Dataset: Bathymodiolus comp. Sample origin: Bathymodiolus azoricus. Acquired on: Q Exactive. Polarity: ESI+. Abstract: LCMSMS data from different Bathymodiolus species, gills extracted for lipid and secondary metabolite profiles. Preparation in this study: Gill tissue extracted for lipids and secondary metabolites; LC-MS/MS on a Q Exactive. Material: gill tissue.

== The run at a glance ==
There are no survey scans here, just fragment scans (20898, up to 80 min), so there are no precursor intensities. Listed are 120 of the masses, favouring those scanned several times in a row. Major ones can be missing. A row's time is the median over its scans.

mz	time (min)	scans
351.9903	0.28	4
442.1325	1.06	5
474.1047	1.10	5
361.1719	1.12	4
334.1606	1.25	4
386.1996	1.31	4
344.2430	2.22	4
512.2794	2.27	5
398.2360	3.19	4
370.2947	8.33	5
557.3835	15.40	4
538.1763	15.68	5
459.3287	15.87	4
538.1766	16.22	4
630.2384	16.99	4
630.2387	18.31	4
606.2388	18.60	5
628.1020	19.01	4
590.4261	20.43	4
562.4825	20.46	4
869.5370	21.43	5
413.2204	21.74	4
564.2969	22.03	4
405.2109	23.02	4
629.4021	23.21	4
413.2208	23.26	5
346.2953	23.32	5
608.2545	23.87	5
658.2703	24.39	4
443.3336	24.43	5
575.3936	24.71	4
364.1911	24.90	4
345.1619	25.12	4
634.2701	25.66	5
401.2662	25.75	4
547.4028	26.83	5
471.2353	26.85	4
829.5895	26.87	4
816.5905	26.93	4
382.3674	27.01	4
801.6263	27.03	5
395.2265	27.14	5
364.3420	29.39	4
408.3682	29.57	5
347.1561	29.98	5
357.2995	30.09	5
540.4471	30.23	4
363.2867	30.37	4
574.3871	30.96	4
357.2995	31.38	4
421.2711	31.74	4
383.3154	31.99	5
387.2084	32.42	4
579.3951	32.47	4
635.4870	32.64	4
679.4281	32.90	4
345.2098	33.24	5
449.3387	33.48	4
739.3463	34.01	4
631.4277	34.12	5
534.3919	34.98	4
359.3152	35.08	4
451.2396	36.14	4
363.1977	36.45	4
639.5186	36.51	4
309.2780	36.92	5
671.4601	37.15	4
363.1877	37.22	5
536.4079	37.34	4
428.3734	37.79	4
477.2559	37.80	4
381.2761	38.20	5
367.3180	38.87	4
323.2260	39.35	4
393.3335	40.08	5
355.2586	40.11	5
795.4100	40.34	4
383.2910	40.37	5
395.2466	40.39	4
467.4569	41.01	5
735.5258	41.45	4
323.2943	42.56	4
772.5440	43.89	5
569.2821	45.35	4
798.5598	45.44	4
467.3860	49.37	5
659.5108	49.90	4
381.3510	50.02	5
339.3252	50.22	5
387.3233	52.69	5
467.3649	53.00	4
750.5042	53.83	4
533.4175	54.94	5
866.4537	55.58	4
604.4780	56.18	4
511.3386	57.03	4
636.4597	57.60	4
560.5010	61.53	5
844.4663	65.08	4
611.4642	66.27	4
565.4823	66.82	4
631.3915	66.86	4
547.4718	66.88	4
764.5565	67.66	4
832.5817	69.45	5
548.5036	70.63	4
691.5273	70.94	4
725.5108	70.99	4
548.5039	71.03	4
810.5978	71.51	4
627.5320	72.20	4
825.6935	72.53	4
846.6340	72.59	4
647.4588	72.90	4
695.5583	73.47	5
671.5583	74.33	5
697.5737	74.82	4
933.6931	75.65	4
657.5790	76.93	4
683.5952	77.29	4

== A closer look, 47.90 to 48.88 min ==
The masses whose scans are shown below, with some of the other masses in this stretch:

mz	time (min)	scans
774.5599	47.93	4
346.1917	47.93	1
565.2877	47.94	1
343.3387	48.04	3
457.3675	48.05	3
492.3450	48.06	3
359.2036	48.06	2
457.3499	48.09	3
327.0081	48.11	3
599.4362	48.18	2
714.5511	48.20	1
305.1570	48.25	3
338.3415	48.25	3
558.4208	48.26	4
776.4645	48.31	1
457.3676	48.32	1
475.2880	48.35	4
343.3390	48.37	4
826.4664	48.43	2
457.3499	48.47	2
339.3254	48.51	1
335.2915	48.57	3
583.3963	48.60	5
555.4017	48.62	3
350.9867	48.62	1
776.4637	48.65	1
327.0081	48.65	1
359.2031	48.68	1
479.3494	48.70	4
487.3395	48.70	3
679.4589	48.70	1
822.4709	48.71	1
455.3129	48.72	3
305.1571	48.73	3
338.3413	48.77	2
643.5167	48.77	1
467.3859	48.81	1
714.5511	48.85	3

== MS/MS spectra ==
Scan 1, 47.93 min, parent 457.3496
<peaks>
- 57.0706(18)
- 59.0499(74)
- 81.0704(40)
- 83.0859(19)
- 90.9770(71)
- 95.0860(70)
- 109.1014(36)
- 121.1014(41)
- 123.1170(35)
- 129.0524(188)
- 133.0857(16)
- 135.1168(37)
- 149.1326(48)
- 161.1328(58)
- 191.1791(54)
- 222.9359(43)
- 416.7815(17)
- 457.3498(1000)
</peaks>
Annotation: Small ions: 161.1328 C12H17+, 149.1326 C11H17+, 135.1168 C10H15+, 123.1170 C9H15+, 121.1014 C9H13+, 109.1014 C8H13+, 95.0860 C7H11+, 83.0859 C6H11+, 81.0704 C6H9+, 59.0499 C3H7O+, 57.0706 C4H9+. No confident formula. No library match.

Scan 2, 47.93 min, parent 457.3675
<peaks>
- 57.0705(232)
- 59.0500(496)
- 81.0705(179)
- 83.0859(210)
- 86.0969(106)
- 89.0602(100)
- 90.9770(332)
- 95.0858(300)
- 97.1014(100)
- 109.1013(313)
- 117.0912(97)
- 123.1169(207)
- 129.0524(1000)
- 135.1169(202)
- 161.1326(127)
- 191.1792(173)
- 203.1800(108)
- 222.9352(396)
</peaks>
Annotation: Small ions: 161.1326 C12H17+, 135.1169 C10H15+, 123.1169 C9H15+, 117.0912 C6H13O2+, 109.1013 C8H13+, 97.1014 C7H13+, 95.0858 C7H11+, 89.0602 C4H9O2+, 86.0969 C5H12N+, 83.0859 C6H11+, 81.0705 C6H9+, 57.0705 C4H9+. No confident formula. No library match.

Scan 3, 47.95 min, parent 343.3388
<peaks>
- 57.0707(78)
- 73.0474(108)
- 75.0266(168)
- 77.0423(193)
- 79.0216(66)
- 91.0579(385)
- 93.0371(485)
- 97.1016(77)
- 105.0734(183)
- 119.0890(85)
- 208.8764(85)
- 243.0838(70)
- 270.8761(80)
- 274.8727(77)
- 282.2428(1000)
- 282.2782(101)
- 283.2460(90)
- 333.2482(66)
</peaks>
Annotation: Small ions: 97.1016 C7H13+, 57.0707 C4H9+. No confident formula. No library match.

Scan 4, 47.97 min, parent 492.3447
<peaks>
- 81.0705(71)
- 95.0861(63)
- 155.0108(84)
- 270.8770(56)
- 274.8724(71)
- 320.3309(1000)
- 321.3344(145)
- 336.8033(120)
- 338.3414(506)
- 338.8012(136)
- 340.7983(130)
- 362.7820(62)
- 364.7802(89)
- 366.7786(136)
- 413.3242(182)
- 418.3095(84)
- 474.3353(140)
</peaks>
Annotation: Likely the lipid LPE O-20:2 (C25H50NO6P, [M+H]+). Confidence 0.84.
Fragment ions: 474.3353 C25H49NO5P+ loss of H2O; 418.3095 C22H45NO4P+ loss of C3H6O2; 338.3414 C22H44NO+; 320.3309 C22H42N+; 155.0108 C3H8O5P+; 95.0861 C7H11+; 81.0705 C6H9+

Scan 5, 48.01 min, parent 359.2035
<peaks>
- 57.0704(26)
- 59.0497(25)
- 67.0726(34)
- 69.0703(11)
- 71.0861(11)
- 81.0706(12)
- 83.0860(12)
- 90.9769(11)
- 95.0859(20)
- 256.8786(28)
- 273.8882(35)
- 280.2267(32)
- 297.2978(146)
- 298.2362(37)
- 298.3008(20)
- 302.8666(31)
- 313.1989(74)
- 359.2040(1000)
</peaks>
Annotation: Ion formula probably C16H32NaO7+. This spectrum alone may not be enough to confirm it.

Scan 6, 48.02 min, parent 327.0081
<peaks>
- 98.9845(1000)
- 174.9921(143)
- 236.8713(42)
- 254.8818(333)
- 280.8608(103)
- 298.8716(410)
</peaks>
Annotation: Ion formula probably C9H19Cl3O4P+. Confidence 0.66. Likely class: Organic phosphoric acids and derivatives.
Possible structures for C9H18Cl3O4P [M+H]+ (probability): Tris(1-chloro-2-propyl)phosphate, CC(CCl)OP(=O)(OC(C)CCl)OC(C)CCl (22%); something else (78%)

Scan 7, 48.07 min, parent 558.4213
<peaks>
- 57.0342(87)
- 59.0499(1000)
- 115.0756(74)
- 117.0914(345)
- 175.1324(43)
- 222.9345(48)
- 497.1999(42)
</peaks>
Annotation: Tentatively PPG (9), CC(O)COC(C)COC(C)COC(C)COC(C)COC(C)COC(C)COC(C)COC(C)CO (C27H56O10, [M+NH4]+). Confidence 0.57. Likely class: Organooxygen compounds.
Possible structures for C27H56O10 [M+NH4]+ (probability): PPG (9), CC(O)COC(C)COC(C)COC(C)COC(C)COC(C)COC(C)COC(C)COC(C)CO (57%); something else (43%)
Fragment ions: 175.1324 C9H19O3+; 117.0914 C6H13O2+; 115.0756 C6H11O2+; 59.0499 C3H7O+; 57.0342 C3H5O+

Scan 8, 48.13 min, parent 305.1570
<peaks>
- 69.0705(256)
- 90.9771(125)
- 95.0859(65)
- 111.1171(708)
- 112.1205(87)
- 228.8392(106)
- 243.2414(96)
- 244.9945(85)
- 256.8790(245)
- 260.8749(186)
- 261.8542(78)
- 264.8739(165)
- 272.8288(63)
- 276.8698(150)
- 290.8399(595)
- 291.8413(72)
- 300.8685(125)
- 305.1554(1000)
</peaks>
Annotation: Small ions: 111.1171 C8H15+, 95.0859 C7H11+, 69.0705 C5H9+. No confident formula. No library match.

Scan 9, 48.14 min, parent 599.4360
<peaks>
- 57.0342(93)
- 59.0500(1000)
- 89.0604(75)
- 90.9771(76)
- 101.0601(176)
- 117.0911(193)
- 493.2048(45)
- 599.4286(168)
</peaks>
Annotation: Tentatively CC(O)COC(C)COC(C)COC(C)COC(C)COCC(C)OCC(C)OCC(C)OCC(C)OCC(C)O or a related isomer (C30H62O11, [M+H]+). Confidence 0.52. Likely class: Organooxygen compounds.
Fragment ions: 117.0911 C6H13O2+; 101.0601 C5H9O2+; 89.0604 C4H9O2+; 59.0500 C3H7O+; 57.0342 C3H5O+

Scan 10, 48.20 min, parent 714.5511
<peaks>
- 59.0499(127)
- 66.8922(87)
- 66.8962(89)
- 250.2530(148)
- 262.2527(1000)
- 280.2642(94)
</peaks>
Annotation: Likely the lipid HexCer 34:2;O3 (C40H75NO9, [M+H]+). Confidence 0.72.
Fragment ions: 280.2642 C18H34NO+; 262.2527 C18H32N+; 250.2530 C17H32N+; 59.0499 C3H7O+

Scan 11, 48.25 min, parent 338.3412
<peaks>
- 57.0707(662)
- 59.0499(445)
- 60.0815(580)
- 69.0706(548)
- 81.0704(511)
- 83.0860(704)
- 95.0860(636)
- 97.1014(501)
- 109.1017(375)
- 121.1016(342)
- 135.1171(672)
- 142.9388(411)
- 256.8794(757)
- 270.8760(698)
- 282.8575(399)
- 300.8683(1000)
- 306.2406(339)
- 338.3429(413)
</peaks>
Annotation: The ion is C22H44NO+. Confidence 0.99.
Fragment ions: 338.3429 precursor; 135.1171 C10H15+; 121.1016 C9H13+; 109.1017 C8H13+; 97.1014 C7H13+; 95.0860 C7H11+; 83.0860 C6H11+; 81.0704 C6H9+; 69.0706 C5H9+; 60.0815 C3H10N+; 59.0499 C3H7O+; 57.0707 C4H9+

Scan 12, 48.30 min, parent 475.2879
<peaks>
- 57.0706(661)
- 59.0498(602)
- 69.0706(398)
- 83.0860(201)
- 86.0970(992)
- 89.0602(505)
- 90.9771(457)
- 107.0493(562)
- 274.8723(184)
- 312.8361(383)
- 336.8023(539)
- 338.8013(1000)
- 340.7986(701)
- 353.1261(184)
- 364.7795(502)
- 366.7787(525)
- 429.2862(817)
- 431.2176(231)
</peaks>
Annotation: Small ions: 107.0493 C7H7O+, 89.0602 C4H9O2+, 86.0970 C5H12N+, 83.0860 C6H11+, 69.0706 C5H9+, 59.0498 C3H7O+, 57.0706 C4H9+. Often a marker: 89.0602 (polyethylene glycol unit); isomers are possible. No confident formula. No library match.

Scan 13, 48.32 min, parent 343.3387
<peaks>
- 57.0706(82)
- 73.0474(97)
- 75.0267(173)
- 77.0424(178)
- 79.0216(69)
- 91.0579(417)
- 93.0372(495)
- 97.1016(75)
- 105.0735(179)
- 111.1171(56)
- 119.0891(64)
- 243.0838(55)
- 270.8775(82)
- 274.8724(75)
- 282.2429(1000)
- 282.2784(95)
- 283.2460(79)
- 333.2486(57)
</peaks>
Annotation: Small ions: 111.1171 C8H15+, 97.1016 C7H13+, 57.0706 C4H9+. No confident formula. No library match.

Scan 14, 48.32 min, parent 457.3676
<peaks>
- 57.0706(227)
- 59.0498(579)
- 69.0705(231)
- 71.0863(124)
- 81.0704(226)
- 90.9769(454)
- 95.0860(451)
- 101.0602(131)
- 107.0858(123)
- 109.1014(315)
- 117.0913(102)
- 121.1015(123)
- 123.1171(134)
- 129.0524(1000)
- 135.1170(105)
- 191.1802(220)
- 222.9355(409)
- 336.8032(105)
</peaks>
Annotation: Likely formula C30H48O3 ([M+H]+, ion C30H49O3+). Confidence 0.93. Likely class: Prenol lipids.
Possible structures for C30H48O3 [M+H]+ (probability): Oleanolic acid, CC1(C)CCC2(C(=O)O)CCC3(C)C(=CCC4C5(C)CCC(O)C(C)(C)C5CCC43C)C2C1 (12%); Dulcioic acid, CC1C(C(=O)O)CCC2(C)CCC3(C)C(=CCC4C5(C)CCC(O)C(C)(C)C5CCC43C)C12 (6%); Oleanolic Acid (Caryophyllin), CC1(C)CC(C(=O)O)C2CCC3(C)C(=CCC4C5(C)CCC(O)C(C)(C)C5CCC43C)C2C1 (6%); Katonic acid, CC1(C(=O)O)CCC2(C)CCC3(C)C(=CCC4C5(C)CCC(O)C(C)(C)C5CCC43C)C2C1 (5%); Ursolic acid (Malol), CC1CC(C(=O)O)C2CCC3(C)C(=CCC4C5(C)CCC(O)C(C)(C)C5CCC43C)C2C1C (5%); something else (66%)
Fragment ions: 191.1802 C14H23+; 135.1170 C10H15+; 123.1171 C9H15+; 121.1015 C9H13+; 117.0913 C6H13O2+; 109.1014 C8H13+; 107.0858 C8H11+; 101.0602 C5H9O2+; 95.0860 C7H11+; 81.0704 C6H9+; 71.0863 C5H11+; 69.0705 C5H9+; 59.0498 C3H7O+; 57.0706 C4H9+

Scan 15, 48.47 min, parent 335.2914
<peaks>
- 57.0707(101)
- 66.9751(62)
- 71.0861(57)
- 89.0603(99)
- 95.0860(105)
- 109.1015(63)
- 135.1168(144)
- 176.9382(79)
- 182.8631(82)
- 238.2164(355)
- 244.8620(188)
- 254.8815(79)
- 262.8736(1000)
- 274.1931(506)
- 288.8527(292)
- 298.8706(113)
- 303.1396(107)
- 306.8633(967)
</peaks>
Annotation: Small ions: 135.1168 C10H15+, 109.1015 C8H13+, 95.0860 C7H11+, 89.0603 C4H9O2+, 71.0861 C5H11+, 57.0707 C4H9+. No confident formula. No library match.

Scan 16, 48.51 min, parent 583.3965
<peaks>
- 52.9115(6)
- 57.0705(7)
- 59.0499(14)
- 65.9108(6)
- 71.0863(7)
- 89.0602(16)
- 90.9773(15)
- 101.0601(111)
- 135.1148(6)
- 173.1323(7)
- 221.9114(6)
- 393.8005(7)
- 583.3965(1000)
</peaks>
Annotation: Small ions: 173.1323 C13H17+, 101.0601 C5H9O2+, 89.0602 C4H9O2+, 71.0863 C5H11+, 59.0499 C3H7O+, 57.0705 C4H9+. Formula candidates: C34H56NaO6+ 0.24. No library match.

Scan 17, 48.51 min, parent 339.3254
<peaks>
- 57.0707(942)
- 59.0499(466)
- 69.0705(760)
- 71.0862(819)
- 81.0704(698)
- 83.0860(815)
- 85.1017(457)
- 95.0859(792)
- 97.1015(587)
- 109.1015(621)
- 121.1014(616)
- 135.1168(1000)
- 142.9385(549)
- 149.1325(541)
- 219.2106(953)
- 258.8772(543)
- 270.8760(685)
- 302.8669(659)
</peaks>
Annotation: Likely formula C22H44O3 ([M+H-H2O]+, ion C22H43O2+). Confidence 0.79. Likely class: Fatty Acyls.
Fragment ions: 149.1325 C11H17+; 135.1168 C10H15+; 121.1014 C9H13+; 109.1015 C8H13+; 97.1015 C7H13+; 95.0859 C7H11+; 85.1017 C6H13+; 83.0860 C6H11+; 81.0704 C6H9+; 71.0862 C5H11+; 69.0705 C5H9+; 59.0499 C3H7O+; 57.0707 C4H9+

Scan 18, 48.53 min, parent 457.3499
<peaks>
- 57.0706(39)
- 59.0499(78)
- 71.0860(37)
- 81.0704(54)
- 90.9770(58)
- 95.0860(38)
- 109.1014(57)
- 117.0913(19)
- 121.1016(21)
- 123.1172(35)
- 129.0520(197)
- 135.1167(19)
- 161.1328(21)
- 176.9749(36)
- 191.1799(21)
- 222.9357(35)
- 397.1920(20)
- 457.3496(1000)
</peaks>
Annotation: Small ions: 161.1328 C12H17+, 135.1167 C10H15+, 123.1172 C9H15+, 121.1016 C9H13+, 117.0913 C6H13O2+, 109.1014 C8H13+, 95.0860 C7H11+, 81.0704 C6H9+, 71.0860 C5H11+, 59.0499 C3H7O+, 57.0706 C4H9+. No confident formula. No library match.

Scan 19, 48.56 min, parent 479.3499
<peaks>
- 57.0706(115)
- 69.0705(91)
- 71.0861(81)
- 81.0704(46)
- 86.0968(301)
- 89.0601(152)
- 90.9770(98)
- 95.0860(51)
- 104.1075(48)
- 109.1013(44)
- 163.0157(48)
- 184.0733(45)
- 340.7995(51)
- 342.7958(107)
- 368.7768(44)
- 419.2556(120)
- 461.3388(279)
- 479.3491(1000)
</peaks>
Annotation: Small ions: 109.1013 C8H13+, 104.1075 C5H14NO+, 95.0860 C7H11+, 89.0601 C4H9O2+, 86.0968 C5H12N+, 81.0704 C6H9+, 71.0861 C5H11+, 69.0705 C5H9+, 57.0706 C4H9+. Often a marker: 104.1075 (choline), 89.0601 (polyethylene glycol unit); isomers are possible. No confident formula. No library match.

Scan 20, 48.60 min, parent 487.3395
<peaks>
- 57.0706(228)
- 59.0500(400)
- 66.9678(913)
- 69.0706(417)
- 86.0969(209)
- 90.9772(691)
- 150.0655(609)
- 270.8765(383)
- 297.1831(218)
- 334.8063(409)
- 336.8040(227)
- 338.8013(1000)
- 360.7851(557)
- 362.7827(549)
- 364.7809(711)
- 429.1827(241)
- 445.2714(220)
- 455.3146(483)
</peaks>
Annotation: Precursor loses CH4O to 455.3146. Small ions: 86.0969 C5H12N+, 69.0706 C5H9+, 57.0706 C4H9+. No confident formula. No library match.

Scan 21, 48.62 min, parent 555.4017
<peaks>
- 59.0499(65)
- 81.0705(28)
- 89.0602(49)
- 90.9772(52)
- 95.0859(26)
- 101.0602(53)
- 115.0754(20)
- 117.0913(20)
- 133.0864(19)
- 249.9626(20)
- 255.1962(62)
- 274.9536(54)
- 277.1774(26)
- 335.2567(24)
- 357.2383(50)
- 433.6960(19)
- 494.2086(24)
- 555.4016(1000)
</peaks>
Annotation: Ion formula probably C33H56NaO5+. Confidence 0.69.
Fragment ions: 555.4016 precursor; 335.2567 C19H36NaO3+; 277.1774 C15H26NaO3+; 255.1962 C15H27O3+; 117.0913 C6H13O2+; 115.0754 C6H11O2+; 101.0602 C5H9O2+; 95.0859 C7H11+; 81.0705 C6H9+; 59.0499 C3H7O+

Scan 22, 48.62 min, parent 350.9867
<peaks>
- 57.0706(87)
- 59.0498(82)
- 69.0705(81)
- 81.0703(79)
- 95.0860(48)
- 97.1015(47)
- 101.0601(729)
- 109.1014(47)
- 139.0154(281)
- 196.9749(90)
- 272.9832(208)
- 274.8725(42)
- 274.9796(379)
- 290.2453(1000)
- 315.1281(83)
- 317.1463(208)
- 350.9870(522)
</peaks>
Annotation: Ion formula probably C9H18Cl3NaO4P+. What was isolated is the M+2 isotope of that ion.

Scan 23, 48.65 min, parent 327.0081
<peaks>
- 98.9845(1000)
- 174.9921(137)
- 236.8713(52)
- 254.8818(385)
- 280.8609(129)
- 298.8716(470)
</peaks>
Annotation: Ion formula probably C9H19Cl3O4P+.

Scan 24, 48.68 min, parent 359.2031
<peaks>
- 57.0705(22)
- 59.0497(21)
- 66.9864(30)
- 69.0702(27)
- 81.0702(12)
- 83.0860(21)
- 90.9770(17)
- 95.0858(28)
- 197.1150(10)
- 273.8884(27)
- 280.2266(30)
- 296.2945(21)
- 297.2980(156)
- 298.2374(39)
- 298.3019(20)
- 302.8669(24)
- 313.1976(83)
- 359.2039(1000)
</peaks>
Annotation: Precursor loses CH2O2 to 313.1976. Small ions: 95.0858 C7H11+, 83.0860 C6H11+, 81.0702 C6H9+, 69.0702 C5H9+, 59.0497 C3H7O+, 57.0705 C4H9+. No confident formula. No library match.

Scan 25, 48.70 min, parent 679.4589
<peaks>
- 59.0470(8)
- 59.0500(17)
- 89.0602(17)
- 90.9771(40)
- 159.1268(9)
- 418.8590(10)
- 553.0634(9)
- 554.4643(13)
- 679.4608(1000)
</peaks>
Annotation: The ion is C33H68NaO12+. Another ion of the same compound would help confirm this.

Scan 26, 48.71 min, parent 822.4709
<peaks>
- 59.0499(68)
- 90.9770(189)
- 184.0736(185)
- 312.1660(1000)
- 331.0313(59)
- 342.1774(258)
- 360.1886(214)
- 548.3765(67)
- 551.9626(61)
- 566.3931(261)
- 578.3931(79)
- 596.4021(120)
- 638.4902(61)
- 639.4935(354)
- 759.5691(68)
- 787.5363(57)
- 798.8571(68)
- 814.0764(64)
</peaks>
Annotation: Small ions: 59.0499 C3H7O+. No confident formula. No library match.

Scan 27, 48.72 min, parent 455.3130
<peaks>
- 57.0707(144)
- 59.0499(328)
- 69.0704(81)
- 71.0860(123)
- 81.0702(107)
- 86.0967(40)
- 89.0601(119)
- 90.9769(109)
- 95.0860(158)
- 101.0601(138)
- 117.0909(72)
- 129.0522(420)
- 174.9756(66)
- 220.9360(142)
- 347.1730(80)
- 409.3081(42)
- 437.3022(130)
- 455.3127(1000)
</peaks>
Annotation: Ion formula probably C27H44NaO4+. Another ion of the same compound would help confirm this. Confidence 0.68.
Fragment ions: 455.3127 precursor; 437.3022 C27H42NaO3+ loss of H2O; 409.3081 C26H42NaO2+ loss of CH2O2; 129.0522 C4H10NaO3+; 117.0909 C6H13O2+; 101.0601 C5H9O2+; 95.0860 C7H11+; 81.0702 C6H9+; 71.0860 C5H11+; 69.0704 C5H9+; 59.0499 C3H7O+; 57.0707 C4H9+

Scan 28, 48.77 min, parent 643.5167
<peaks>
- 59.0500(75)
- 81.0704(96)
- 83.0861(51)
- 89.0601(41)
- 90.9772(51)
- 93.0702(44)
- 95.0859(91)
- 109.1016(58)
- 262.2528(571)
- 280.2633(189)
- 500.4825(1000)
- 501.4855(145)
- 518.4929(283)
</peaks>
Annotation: Tentatively CCCCCCCCCC=CCCC=CC(O)C(COP(=O)(O)CCN)NC(=O)CCCCCCCCCCCCCCC or a related isomer (C36H71N2O5P, [M+H]+). Confidence 0.52. Likely class: Sphingolipids.
Possible structures for C36H71N2O5P [M+H]+ (probability): CCCCCCCCCC=CCCC=CC(O)C(COP(=O)(O)CCN)NC(=O)CCCCCCCCCCCCCCC (38%); something else (62%)
Fragment ions: 518.4929 C34H64NO2+; 500.4825 C34H62NO+; 280.2633 C18H34NO+; 262.2528 C18H32N+; 109.1016 C8H13+; 95.0859 C7H11+; 93.0702 C7H9+; 83.0861 C6H11+; 81.0704 C6H9+; 59.0500 C3H7O+

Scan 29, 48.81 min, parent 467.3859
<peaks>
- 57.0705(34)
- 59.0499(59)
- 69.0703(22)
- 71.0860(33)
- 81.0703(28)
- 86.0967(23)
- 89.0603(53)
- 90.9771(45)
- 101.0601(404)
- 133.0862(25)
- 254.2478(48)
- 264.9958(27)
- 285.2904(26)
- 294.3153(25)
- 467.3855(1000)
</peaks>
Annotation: Small ions: 133.0862 C6H13O3+, 101.0601 C5H9O2+, 89.0603 C4H9O2+, 86.0967 C5H12N+, 81.0703 C6H9+, 71.0860 C5H11+, 69.0703 C5H9+, 59.0499 C3H7O+, 57.0705 C4H9+. Formula candidates: C27H51N2O4+ 0.13. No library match.

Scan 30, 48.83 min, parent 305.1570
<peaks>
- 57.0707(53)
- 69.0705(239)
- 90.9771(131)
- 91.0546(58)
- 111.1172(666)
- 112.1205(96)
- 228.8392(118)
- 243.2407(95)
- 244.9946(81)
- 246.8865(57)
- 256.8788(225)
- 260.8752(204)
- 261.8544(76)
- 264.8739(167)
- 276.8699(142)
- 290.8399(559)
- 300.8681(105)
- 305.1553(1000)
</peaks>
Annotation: Small ions: 111.1172 C8H15+, 91.0546 C7H7+, 69.0705 C5H9+, 57.0707 C4H9+. No confident formula. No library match.

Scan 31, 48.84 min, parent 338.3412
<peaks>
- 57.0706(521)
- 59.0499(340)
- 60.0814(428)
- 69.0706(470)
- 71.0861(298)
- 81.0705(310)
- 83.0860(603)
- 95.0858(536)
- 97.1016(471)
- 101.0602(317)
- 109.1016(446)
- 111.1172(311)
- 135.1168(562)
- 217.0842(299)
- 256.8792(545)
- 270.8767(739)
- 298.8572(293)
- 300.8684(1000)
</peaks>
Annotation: The ion is C22H44NO+. May be an in-source fragment. Confidence 0.99.
Fragment ions: 135.1168 C10H15+; 111.1172 C8H15+; 109.1016 C8H13+; 97.1016 C7H13+; 95.0858 C7H11+; 83.0860 C6H11+; 81.0705 C6H9+; 71.0861 C5H11+; 69.0706 C5H9+; 60.0814 C3H10N+; 59.0499 C3H7O+; 57.0706 C4H9+

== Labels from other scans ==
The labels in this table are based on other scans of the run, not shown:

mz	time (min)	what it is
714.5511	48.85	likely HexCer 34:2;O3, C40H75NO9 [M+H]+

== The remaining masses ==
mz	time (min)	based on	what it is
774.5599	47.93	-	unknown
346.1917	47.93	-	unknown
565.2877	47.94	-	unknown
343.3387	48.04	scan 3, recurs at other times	unknown (perhaps background, or a peak's tail)
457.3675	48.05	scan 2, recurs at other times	unknown (perhaps background, or a peak's tail)
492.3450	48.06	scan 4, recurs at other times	likely LPE O-20:2, C25H50NO6P [M+H]+ (perhaps background, or a peak's tail)
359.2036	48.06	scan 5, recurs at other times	tentatively C16H32NaO7+ (perhaps background, or a peak's tail)
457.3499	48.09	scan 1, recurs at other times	unknown (perhaps background, or a peak's tail)
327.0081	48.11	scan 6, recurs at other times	tentatively C9H19Cl3O4P+ (perhaps background, or a peak's tail)
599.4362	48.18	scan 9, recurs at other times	tentatively CC(O)COC(C)COC(C)COC(C)COC(C)COCC(C)OCC(C)OCC(C)OCC(C)OCC(C)O or an isomer, C30H62O11 [M+H]+, usually a lab contaminant (perhaps background, or a peak's tail)
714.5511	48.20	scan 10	likely HexCer 34:2;O3, C40H75NO9 [M+H]+
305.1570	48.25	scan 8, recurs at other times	unknown (perhaps background, or a peak's tail)
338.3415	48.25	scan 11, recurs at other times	C22H44NO+ (perhaps background, or a peak's tail)
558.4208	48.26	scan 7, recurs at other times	tentatively PPG (9), C27H56O10 [M+NH4]+, usually a lab contaminant (perhaps background, or a peak's tail)
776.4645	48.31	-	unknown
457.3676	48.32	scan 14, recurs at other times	probably C30H48O3 [M+H]+ (perhaps background, or a peak's tail)
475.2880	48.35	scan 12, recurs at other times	unknown (perhaps background, or a peak's tail)
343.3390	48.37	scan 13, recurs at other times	unknown (perhaps background, or a peak's tail)
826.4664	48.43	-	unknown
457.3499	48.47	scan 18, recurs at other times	unknown (perhaps background, or a peak's tail)
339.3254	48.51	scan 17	probably C22H44O3 [M+H-H2O]+
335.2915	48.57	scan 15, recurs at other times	unknown (perhaps background, or a peak's tail)
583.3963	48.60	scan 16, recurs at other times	unknown (perhaps background, or a peak's tail)
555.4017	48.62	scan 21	tentatively C33H56NaO5+
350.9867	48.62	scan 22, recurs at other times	perhaps an isotope peak of C9H18Cl3NaO4P+ (perhaps background, or a peak's tail)
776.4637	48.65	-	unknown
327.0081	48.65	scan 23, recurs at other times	tentatively C9H19Cl3O4P+ (perhaps background, or a peak's tail)
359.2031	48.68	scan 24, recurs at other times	unknown (perhaps background, or a peak's tail)
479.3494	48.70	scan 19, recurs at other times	unknown (perhaps background, or a peak's tail)
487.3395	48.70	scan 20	unknown
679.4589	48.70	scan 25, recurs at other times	probably C33H68NaO12+ (perhaps background, or a peak's tail)
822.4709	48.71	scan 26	unknown
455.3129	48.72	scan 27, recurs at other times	tentatively C27H44NaO4+ (perhaps background, or a peak's tail)
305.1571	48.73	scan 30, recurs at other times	unknown (perhaps background, or a peak's tail)
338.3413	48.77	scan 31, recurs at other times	C22H44NO+ (perhaps background, or a peak's tail)
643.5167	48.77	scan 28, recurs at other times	tentatively CCCCCCCCCC=CCCC=CC(O)C(COP(=O)(O)CCN)NC(=O)CCCCCCCCCCCCCCC or an isomer, C36H71N2O5P [M+H]+ (perhaps background, or a peak's tail)
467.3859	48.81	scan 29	unknown